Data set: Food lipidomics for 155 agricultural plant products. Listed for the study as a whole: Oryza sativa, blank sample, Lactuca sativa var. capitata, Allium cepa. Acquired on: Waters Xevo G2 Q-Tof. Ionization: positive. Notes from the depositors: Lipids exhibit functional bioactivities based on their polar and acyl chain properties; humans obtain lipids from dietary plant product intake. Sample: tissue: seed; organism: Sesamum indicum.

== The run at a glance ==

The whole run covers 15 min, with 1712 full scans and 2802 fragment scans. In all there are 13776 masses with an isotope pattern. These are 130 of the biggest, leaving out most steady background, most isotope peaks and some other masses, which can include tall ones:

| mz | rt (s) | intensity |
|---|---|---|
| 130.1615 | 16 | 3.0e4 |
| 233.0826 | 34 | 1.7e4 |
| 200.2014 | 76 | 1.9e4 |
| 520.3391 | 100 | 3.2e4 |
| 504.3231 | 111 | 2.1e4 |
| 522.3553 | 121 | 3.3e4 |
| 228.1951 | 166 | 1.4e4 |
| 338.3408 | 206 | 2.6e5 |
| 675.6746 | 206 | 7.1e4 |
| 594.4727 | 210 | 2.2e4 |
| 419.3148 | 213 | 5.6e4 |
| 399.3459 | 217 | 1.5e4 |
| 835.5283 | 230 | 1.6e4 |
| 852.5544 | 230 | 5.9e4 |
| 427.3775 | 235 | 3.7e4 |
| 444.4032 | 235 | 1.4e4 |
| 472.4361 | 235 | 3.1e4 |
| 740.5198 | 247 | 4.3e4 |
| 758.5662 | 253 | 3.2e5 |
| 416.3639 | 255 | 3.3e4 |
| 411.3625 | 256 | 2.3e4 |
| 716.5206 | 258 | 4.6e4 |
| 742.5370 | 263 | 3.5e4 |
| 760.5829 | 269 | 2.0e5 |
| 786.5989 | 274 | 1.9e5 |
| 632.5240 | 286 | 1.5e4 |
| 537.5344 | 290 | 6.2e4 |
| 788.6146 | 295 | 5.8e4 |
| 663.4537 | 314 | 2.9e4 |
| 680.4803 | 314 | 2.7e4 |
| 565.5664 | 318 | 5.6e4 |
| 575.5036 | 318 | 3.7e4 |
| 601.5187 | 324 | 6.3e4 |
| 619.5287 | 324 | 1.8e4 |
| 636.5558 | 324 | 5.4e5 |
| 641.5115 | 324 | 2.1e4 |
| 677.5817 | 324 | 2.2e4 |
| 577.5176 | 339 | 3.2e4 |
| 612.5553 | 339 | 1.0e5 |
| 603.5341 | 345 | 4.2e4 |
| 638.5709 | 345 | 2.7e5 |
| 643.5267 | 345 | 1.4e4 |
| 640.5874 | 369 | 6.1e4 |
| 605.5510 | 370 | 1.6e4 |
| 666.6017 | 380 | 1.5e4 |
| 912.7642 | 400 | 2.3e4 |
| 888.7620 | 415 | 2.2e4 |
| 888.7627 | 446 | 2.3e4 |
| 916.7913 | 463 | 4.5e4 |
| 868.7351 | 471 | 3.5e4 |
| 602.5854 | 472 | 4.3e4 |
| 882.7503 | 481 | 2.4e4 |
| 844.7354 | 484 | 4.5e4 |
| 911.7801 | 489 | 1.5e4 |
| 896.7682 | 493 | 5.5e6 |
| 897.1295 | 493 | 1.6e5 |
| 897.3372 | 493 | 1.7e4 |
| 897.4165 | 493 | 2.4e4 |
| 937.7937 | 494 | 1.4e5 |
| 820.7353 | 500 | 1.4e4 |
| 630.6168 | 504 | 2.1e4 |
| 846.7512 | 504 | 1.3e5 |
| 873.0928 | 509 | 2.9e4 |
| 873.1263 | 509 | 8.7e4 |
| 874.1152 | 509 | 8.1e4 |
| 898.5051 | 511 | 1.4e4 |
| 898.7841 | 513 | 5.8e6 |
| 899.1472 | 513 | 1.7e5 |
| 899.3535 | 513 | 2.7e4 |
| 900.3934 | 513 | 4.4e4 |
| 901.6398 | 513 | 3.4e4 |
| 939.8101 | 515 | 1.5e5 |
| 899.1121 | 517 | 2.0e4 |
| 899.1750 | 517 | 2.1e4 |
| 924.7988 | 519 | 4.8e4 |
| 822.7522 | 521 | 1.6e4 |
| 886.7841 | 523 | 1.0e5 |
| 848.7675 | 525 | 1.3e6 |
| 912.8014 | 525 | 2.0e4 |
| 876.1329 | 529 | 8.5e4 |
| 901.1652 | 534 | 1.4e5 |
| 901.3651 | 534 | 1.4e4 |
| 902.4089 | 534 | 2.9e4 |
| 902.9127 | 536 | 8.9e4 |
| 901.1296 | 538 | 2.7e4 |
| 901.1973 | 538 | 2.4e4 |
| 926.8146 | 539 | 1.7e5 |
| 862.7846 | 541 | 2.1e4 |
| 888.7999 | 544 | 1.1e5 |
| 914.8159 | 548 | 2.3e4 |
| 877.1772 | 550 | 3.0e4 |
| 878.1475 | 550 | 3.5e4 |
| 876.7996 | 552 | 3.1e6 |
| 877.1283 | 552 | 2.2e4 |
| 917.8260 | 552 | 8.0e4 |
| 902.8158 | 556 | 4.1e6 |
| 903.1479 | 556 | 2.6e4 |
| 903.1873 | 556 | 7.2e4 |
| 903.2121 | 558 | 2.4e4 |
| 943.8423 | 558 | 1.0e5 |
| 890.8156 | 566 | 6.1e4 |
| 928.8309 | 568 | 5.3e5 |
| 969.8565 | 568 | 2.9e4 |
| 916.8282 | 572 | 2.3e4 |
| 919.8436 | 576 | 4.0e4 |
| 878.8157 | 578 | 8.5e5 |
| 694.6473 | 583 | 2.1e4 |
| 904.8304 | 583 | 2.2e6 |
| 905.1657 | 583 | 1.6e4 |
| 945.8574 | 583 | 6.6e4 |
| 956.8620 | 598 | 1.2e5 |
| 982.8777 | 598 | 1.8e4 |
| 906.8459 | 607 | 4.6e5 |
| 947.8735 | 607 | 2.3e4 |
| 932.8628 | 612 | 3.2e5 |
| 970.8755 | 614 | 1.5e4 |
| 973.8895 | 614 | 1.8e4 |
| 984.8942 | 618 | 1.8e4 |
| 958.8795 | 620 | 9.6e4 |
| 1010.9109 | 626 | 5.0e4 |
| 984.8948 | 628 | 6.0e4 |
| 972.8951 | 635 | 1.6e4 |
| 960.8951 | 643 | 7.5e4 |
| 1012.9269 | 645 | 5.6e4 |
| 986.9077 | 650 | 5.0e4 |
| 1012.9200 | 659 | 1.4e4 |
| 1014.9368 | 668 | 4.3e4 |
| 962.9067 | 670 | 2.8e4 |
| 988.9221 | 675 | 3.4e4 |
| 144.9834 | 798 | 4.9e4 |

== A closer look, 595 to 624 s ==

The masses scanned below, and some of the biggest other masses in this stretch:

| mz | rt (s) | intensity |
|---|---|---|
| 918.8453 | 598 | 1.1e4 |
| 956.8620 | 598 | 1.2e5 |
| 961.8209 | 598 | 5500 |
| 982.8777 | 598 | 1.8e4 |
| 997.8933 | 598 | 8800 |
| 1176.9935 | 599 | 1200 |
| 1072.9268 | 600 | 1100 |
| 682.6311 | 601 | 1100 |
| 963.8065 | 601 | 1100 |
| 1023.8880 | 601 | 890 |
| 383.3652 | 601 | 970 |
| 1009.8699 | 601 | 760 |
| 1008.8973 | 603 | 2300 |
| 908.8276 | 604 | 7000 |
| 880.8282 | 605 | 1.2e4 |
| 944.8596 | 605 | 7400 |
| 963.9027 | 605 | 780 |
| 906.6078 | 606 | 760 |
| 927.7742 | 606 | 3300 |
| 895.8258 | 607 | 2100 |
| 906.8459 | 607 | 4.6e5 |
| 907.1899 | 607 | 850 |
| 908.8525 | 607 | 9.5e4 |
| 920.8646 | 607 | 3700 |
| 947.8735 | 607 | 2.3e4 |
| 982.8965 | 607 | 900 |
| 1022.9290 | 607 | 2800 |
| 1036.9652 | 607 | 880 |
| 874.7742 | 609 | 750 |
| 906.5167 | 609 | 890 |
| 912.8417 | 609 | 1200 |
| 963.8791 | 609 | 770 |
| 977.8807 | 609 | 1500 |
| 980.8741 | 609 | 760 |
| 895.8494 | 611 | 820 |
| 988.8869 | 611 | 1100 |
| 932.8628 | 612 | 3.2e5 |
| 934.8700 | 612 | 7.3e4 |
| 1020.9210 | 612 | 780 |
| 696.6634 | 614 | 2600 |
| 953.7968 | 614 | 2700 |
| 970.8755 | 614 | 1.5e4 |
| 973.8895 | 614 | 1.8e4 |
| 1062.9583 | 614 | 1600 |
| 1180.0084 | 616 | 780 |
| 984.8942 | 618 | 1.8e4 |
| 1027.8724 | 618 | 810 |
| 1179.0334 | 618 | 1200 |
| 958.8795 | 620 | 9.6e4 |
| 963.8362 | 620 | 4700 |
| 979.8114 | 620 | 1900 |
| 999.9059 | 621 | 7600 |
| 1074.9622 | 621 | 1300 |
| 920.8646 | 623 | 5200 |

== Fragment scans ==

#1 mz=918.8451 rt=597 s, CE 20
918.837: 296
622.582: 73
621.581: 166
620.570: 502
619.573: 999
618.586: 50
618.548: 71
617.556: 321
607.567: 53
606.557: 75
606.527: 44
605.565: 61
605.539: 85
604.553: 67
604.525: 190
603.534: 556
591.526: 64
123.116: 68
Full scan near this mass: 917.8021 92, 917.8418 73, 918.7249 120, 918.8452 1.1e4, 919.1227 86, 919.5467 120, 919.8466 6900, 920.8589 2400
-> Composition C58H112NO6+; not identified further. Confidence 0.98. Class: Glycerolipids.
Peak assignments: 123.116: C9H15+ | 603.534: C39H71O4+ | 604.525: C38H70NO4+ | 604.553: C35H74NO6+ | 607.567: C39H75O4+ | 618.548: C39H72NO4+ | 618.586: C40H76NO3+ | 621.581: C40H77O4+

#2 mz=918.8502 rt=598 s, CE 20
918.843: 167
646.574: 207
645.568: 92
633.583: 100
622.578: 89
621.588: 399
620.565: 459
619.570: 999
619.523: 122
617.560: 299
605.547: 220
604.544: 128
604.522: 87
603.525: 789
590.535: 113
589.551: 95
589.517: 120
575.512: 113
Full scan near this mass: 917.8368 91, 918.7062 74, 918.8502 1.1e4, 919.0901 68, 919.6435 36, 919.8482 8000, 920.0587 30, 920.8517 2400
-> Composition C58H112NO6+; not identified further. Confidence 0.94. Class: Glycerolipids. This scan alone may not settle the call.
Peak assignments: 589.517: C38H69O4+ | 589.551: C39H73O3+ | 590.535: C34H72NO6+ | 605.547: C39H73O4+ | 619.570: C40H75O4+ | 620.565: C39H74NO4+ | 622.578: C39H76NO4+ | 633.583: C41H77O4+ | 646.574: C41H76NO4+ | 918.843: C58H112NO6+ precursor

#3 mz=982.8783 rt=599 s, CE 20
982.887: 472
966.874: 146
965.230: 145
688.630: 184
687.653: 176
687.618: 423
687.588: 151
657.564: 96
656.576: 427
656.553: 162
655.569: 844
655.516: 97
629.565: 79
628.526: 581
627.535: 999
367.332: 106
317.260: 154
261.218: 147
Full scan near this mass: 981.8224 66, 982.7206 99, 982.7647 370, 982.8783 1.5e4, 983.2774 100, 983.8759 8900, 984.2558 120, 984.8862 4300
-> Composition C63H116NO6+; not identified further. Confidence 0.96. Class: Glycerolipids. This scan alone may not settle the call.
Peak assignments: 627.535: C41H71O4+ | 628.526: C40H70NO4+ | 655.569: C43H75O4+ | 687.588: C44H79O5+ | 687.653: C42H87O6+ | 982.887: C63H116NO6+ precursor

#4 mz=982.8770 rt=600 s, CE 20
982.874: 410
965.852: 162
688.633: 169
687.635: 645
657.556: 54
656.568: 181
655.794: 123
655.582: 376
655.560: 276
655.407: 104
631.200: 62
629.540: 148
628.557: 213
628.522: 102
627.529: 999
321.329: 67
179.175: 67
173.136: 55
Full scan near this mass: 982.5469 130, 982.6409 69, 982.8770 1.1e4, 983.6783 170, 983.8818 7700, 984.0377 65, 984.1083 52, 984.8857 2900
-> Composition C63H116NO6+; not identified further. This scan alone may not settle the call.

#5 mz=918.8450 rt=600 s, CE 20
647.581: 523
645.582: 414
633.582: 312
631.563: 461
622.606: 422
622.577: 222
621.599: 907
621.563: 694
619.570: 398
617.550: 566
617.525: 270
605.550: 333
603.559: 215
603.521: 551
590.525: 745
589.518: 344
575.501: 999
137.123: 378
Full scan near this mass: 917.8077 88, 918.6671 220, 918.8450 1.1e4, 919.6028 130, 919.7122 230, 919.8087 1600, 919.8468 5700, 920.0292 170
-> Best ion formula, uncertain: C58H112NO6+. Confidence 0.84.
Peak assignments: 575.501: C37H67O4+ | 589.518: C38H69O4+ | 605.550: C39H73O4+ | 617.550: C40H73O4+ | 619.570: C40H75O4+ | 622.577: C39H76NO4+ | 631.563: C41H75O4+ | 633.582: C41H77O4+ | 645.582: C42H77O4+

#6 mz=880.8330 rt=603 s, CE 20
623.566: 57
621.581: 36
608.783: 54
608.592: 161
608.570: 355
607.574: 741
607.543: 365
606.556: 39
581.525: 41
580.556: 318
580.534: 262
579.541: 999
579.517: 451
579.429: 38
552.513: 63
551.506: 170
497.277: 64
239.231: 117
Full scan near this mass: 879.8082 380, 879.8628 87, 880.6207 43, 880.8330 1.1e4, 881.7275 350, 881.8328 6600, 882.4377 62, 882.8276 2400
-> Composition C55H110NO6+; not identified further. This scan alone may not settle the call.

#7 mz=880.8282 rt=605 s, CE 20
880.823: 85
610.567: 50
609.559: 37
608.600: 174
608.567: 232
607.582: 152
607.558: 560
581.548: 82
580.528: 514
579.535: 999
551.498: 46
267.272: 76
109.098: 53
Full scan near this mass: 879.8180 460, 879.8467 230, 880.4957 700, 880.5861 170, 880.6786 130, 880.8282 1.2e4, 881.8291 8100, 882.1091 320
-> Best ion formula, uncertain: C55H110NO6+. Confidence 0.59.
Peak assignments: 579.535: C37H71O4+ | 580.528: C36H70NO4+ | 581.548: C37H73O4+ | 608.600: C39H78NO3+ | 880.823: C55H110NO6+ precursor

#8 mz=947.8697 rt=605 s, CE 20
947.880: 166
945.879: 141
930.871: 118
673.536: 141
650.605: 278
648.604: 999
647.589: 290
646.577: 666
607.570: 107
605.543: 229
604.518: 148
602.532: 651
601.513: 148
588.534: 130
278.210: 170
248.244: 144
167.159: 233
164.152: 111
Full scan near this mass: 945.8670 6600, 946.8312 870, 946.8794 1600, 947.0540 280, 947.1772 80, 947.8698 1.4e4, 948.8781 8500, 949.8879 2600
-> Best ion formula, uncertain: C59H115N2O6+. This ion alone may not settle the call. Confidence 0.89.
Peak assignments: 278.210: C17H28NO2+ | 588.534: C38H70NO3+ | 601.513: C34H69N2O6+ | 602.532: C35H72NO6+ | 605.543: C34H73N2O6+ | 607.570: C39H75O4+ | 646.577: C41H76NO4+ | 647.589: C37H79N2O6+ | 650.605: C41H80NO4+ | 947.880: C59H115N2O6+ precursor

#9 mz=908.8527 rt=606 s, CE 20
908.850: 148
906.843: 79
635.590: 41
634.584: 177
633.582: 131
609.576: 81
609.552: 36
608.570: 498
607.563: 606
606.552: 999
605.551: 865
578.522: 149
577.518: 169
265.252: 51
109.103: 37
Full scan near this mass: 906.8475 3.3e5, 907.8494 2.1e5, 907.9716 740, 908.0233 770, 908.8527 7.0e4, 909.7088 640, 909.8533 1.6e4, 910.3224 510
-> Composition C57H112NO6+; not identified further. Confidence 0.97. Class: Glycerolipids. The selected precursor is its M+2 isotope peak.

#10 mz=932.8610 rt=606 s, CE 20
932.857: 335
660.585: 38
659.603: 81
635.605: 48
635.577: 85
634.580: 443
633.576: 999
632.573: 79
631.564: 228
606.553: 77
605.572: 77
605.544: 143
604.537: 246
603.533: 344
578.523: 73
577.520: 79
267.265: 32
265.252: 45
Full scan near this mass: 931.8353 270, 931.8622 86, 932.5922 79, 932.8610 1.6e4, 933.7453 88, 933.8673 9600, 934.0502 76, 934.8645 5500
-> Composition C59H114NO6+; not identified further.

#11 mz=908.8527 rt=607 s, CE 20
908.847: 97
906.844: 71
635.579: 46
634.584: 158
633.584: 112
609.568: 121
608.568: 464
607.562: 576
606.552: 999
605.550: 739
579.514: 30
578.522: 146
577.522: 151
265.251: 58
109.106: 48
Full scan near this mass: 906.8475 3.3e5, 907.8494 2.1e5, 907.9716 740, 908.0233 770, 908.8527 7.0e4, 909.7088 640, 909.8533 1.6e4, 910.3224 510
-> Composition C57H112NO6+; not identified further. The selected precursor is its M+2 isotope peak.

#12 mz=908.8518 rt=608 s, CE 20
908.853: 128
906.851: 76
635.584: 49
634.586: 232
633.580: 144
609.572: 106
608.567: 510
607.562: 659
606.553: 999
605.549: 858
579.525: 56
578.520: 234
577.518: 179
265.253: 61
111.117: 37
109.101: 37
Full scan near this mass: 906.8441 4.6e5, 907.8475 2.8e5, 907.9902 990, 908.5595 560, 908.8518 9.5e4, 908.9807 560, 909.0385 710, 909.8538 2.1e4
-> Best ion formula, uncertain: C57H112NO6+.

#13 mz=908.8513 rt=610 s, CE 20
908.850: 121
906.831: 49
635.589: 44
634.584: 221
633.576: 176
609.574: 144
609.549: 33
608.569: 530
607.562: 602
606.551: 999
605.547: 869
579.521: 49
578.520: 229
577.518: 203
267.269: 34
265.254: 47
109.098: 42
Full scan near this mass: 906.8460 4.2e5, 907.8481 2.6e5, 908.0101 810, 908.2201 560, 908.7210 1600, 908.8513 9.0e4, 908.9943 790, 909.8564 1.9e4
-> Composition C57H112NO6+; not identified further. Confidence 0.97. Class: Glycerolipids. The selected precursor is its M+2 isotope peak.

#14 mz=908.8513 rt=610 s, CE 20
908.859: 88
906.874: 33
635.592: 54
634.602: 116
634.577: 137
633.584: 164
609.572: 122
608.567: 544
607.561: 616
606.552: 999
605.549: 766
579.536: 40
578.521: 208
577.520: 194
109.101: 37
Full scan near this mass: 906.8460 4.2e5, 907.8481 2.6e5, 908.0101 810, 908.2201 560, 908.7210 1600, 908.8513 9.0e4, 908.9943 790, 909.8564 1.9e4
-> Composition C57H112NO6+; not identified further. The selected precursor is its M+2 isotope peak.

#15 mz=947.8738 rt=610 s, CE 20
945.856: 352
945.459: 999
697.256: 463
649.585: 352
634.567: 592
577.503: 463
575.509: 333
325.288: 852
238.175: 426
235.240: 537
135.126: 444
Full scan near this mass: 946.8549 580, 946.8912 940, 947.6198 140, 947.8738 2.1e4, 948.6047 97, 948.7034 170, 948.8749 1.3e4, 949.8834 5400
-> Composition C59H115N2O6+; not identified further. This ion alone may not settle the call. Confidence 0.95.
Peak assignments: 235.240: C17H31+ | 649.585: C40H77N2O4+

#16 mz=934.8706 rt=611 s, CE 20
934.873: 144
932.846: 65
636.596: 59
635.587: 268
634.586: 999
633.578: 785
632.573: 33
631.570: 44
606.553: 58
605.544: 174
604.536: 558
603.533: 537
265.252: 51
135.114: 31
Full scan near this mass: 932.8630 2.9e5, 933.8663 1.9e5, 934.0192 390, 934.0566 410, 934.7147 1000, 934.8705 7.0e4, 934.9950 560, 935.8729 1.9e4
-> Best ion formula, uncertain: C59H114NO6+.

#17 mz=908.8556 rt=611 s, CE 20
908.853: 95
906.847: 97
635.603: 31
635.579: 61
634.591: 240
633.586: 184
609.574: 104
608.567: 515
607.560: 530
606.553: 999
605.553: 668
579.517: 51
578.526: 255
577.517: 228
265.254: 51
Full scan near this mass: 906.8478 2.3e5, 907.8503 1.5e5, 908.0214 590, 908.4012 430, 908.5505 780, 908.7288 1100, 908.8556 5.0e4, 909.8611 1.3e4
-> Best ion formula, uncertain: C57H112NO6+.

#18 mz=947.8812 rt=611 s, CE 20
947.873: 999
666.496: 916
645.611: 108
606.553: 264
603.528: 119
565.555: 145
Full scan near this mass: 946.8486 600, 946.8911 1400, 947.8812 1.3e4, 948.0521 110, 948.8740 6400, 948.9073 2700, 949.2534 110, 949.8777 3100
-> Best ion formula, uncertain: C59H115N2O6+. This ion alone may not settle the call.

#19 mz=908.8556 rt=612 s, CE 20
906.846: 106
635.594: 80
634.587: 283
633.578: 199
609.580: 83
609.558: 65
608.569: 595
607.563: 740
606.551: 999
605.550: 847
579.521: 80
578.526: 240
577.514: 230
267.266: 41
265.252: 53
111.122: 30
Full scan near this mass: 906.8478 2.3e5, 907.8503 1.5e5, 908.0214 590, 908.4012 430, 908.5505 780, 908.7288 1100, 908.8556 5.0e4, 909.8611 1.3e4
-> Composition C57H112NO6+; not identified further. Confidence 0.97. Class: Glycerolipids. The selected precursor is its M+2 isotope peak.

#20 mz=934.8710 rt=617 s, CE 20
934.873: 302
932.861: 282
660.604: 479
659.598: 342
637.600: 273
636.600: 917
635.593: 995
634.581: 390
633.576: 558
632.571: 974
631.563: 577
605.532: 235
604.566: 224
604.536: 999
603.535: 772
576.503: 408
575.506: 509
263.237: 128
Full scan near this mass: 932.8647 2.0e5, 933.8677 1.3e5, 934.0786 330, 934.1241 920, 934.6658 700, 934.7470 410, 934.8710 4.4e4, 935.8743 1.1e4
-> Composition C59H114NO6+; not identified further. Confidence 0.98. Class: Glycerolipids. The selected precursor is its M+2 isotope peak.

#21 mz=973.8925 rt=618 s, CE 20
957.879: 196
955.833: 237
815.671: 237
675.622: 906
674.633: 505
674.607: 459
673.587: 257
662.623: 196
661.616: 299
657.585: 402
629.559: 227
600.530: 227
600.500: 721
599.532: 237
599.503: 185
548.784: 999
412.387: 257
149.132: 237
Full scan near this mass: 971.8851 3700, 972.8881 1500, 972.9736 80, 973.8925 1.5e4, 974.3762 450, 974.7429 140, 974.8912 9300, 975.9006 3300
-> Composition C61H117N2O6+; not identified further. This ion alone may not settle the call. Confidence 0.98.
Peak assignments: 149.132: C11H17+ | 599.503: C34H67N2O6+ | 599.532: C35H71N2O5+ | 629.559: C40H73N2O3+ | 657.585: C43H77O4+ | 661.616: C43H81O4+ | 673.587: C42H77N2O4+ | 674.607: C43H80NO4+ | 674.633: C40H84NO6+ | 675.622: C39H83N2O6+

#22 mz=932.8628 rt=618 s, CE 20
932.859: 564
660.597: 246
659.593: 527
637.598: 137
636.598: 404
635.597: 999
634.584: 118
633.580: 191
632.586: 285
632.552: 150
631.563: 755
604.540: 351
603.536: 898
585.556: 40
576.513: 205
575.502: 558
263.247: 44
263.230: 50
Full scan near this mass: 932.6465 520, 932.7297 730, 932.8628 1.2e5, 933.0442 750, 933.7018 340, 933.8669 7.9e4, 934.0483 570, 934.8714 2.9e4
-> Composition C59H114NO6+; not identified further. Confidence 0.97. Class: Glycerolipids. This scan alone may not settle the call.
Peak assignments: 575.502: C37H67O4+ | 585.556: C40H73O2+ | 603.536: C39H71O4+ | 631.563: C41H75O4+ | 632.586: C37H78NO6+ | 633.580: C41H77O4+ | 635.597: C41H79O4+ | 659.593: C43H79O4+ | 932.859: C59H114NO6+ precursor

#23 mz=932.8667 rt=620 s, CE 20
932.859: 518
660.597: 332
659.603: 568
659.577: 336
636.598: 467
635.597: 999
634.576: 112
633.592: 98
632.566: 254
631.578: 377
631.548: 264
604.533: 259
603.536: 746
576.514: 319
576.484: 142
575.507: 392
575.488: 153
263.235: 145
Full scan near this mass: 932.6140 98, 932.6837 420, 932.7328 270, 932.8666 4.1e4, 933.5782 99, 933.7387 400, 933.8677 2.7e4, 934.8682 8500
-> Composition C59H114NO6+; not identified further. Confidence 0.96. Class: Glycerolipids.
Peak assignments: 263.235: C18H31O+ | 575.507: C37H67O4+ | 603.536: C39H71O4+ | 604.533: C38H70NO4+ | 632.566: C40H74NO4+ | 634.576: C40H76NO4+ | 635.597: C41H79O4+ | 659.603: C43H79O4+ | 660.597: C42H78NO4+ | 932.859: C59H114NO6+ precursor

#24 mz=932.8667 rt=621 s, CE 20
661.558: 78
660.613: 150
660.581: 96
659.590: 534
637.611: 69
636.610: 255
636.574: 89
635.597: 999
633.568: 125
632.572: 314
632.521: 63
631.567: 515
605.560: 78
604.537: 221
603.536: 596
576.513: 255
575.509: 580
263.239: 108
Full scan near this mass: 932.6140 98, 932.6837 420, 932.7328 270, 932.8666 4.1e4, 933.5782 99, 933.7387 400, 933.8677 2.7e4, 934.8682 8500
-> Composition C59H114NO6+; not identified further. Confidence 0.97. Class: Glycerolipids. This scan alone may not settle the call.
Peak assignments: 603.536: C39H71O4+ | 631.567: C41H75O4+ | 635.597: C41H79O4+ | 660.613: C39H82NO6+

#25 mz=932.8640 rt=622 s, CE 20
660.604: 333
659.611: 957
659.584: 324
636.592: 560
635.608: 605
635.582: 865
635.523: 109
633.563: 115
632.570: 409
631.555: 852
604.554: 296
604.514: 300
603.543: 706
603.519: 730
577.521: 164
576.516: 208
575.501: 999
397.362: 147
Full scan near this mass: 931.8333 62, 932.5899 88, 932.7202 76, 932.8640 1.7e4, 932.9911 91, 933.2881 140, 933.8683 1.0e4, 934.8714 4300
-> Composition C59H114NO6+; not identified further. Confidence 0.97. Class: Glycerolipids.
Peak assignments: 575.501: C37H67O4+ | 576.516: C33H70NO6+ | 577.521: C37H69O4+ | 604.554: C35H74NO6+ | 635.523: C39H71O6+ | 636.592: C40H78NO4+

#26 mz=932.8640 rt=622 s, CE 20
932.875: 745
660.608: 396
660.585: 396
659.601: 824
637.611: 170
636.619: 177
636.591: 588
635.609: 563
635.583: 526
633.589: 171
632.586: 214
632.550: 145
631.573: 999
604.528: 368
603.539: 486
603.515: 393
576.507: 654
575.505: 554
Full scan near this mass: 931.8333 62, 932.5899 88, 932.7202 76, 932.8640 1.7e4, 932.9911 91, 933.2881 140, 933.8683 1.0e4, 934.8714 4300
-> Composition C59H114NO6+; not identified further. Confidence 0.99. Class: Glycerolipids.
Peak assignments: 575.505: C37H67O4+ | 603.539: C39H71O4+ | 604.528: C38H70NO4+ | 632.586: C37H78NO6+ | 636.591: C40H78NO4+ | 637.611: C41H81O4+ | 659.601: C43H79O4+ | 660.608: C39H82NO6+ | 932.875: C59H114NO6+ precursor

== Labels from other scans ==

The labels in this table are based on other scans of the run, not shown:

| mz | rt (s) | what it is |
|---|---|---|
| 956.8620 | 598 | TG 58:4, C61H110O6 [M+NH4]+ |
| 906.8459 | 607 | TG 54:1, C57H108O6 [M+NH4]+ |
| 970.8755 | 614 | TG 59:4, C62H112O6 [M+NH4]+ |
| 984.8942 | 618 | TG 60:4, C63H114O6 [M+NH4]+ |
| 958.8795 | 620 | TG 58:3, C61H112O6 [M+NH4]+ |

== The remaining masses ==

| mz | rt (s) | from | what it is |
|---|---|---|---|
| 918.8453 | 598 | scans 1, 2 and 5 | C58H112NO6+ |
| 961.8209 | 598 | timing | probably [M+Na]+ of the molecule that gives 956.8620 (TG 58:4) |
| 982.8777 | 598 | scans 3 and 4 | probably C63H116NO6+ |
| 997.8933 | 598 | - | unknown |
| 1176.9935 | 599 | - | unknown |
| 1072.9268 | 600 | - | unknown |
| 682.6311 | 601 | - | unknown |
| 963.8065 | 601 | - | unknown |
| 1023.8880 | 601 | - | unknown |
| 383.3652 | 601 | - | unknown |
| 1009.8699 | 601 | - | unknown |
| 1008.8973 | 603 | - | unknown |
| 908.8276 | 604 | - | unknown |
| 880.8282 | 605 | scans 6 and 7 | probably C55H110NO6+ |
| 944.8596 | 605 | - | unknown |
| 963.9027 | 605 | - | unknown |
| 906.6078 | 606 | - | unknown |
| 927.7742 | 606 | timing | probably [M+K]+ of the molecule that gives 906.8459 (TG 54:1) |
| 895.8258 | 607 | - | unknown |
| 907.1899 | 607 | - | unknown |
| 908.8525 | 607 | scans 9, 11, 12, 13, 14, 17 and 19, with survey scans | probably an isotope peak of 906.8459 |
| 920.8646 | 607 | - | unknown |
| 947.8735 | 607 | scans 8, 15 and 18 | tentatively C59H115N2O6+ |
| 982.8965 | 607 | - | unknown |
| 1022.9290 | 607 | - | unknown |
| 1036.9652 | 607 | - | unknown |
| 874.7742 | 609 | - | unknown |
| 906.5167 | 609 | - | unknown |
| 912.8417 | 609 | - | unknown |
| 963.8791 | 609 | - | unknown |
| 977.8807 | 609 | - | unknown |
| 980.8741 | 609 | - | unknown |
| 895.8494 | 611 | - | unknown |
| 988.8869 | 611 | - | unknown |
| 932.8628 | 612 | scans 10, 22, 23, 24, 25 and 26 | probably C59H114NO6+ |
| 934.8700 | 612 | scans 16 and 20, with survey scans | probably an isotope peak of 932.8628 |
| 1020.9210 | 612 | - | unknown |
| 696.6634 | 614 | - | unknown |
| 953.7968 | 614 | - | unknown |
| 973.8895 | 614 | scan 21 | probably C61H117N2O6+ |
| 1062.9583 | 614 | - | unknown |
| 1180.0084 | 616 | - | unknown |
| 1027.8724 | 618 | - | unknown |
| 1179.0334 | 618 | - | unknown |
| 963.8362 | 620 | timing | probably [M+Na]+ of the molecule that gives 958.8795 (TG 58:3) |
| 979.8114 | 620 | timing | probably [M+K]+ of the molecule that gives 958.8795 (TG 58:3) |
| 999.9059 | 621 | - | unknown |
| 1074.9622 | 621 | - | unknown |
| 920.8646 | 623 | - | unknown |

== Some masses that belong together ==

- At 598 s, 2 masses probably come from one molecule, TG 58:4 (C61H110O6): 956.8620 [M+NH4]+ and 961.8209 [M+Na]+.
- At 607 s, 2 masses probably come from one molecule, TG 54:1 (C57H108O6): 906.8459 [M+NH4]+ and 927.7742 [M+K]+.
- At 620 s, 3 masses probably come from one molecule, TG 58:3 (C61H112O6): 958.8795 [M+NH4]+, 963.8362 [M+Na]+ and 979.8114 [M+K]+.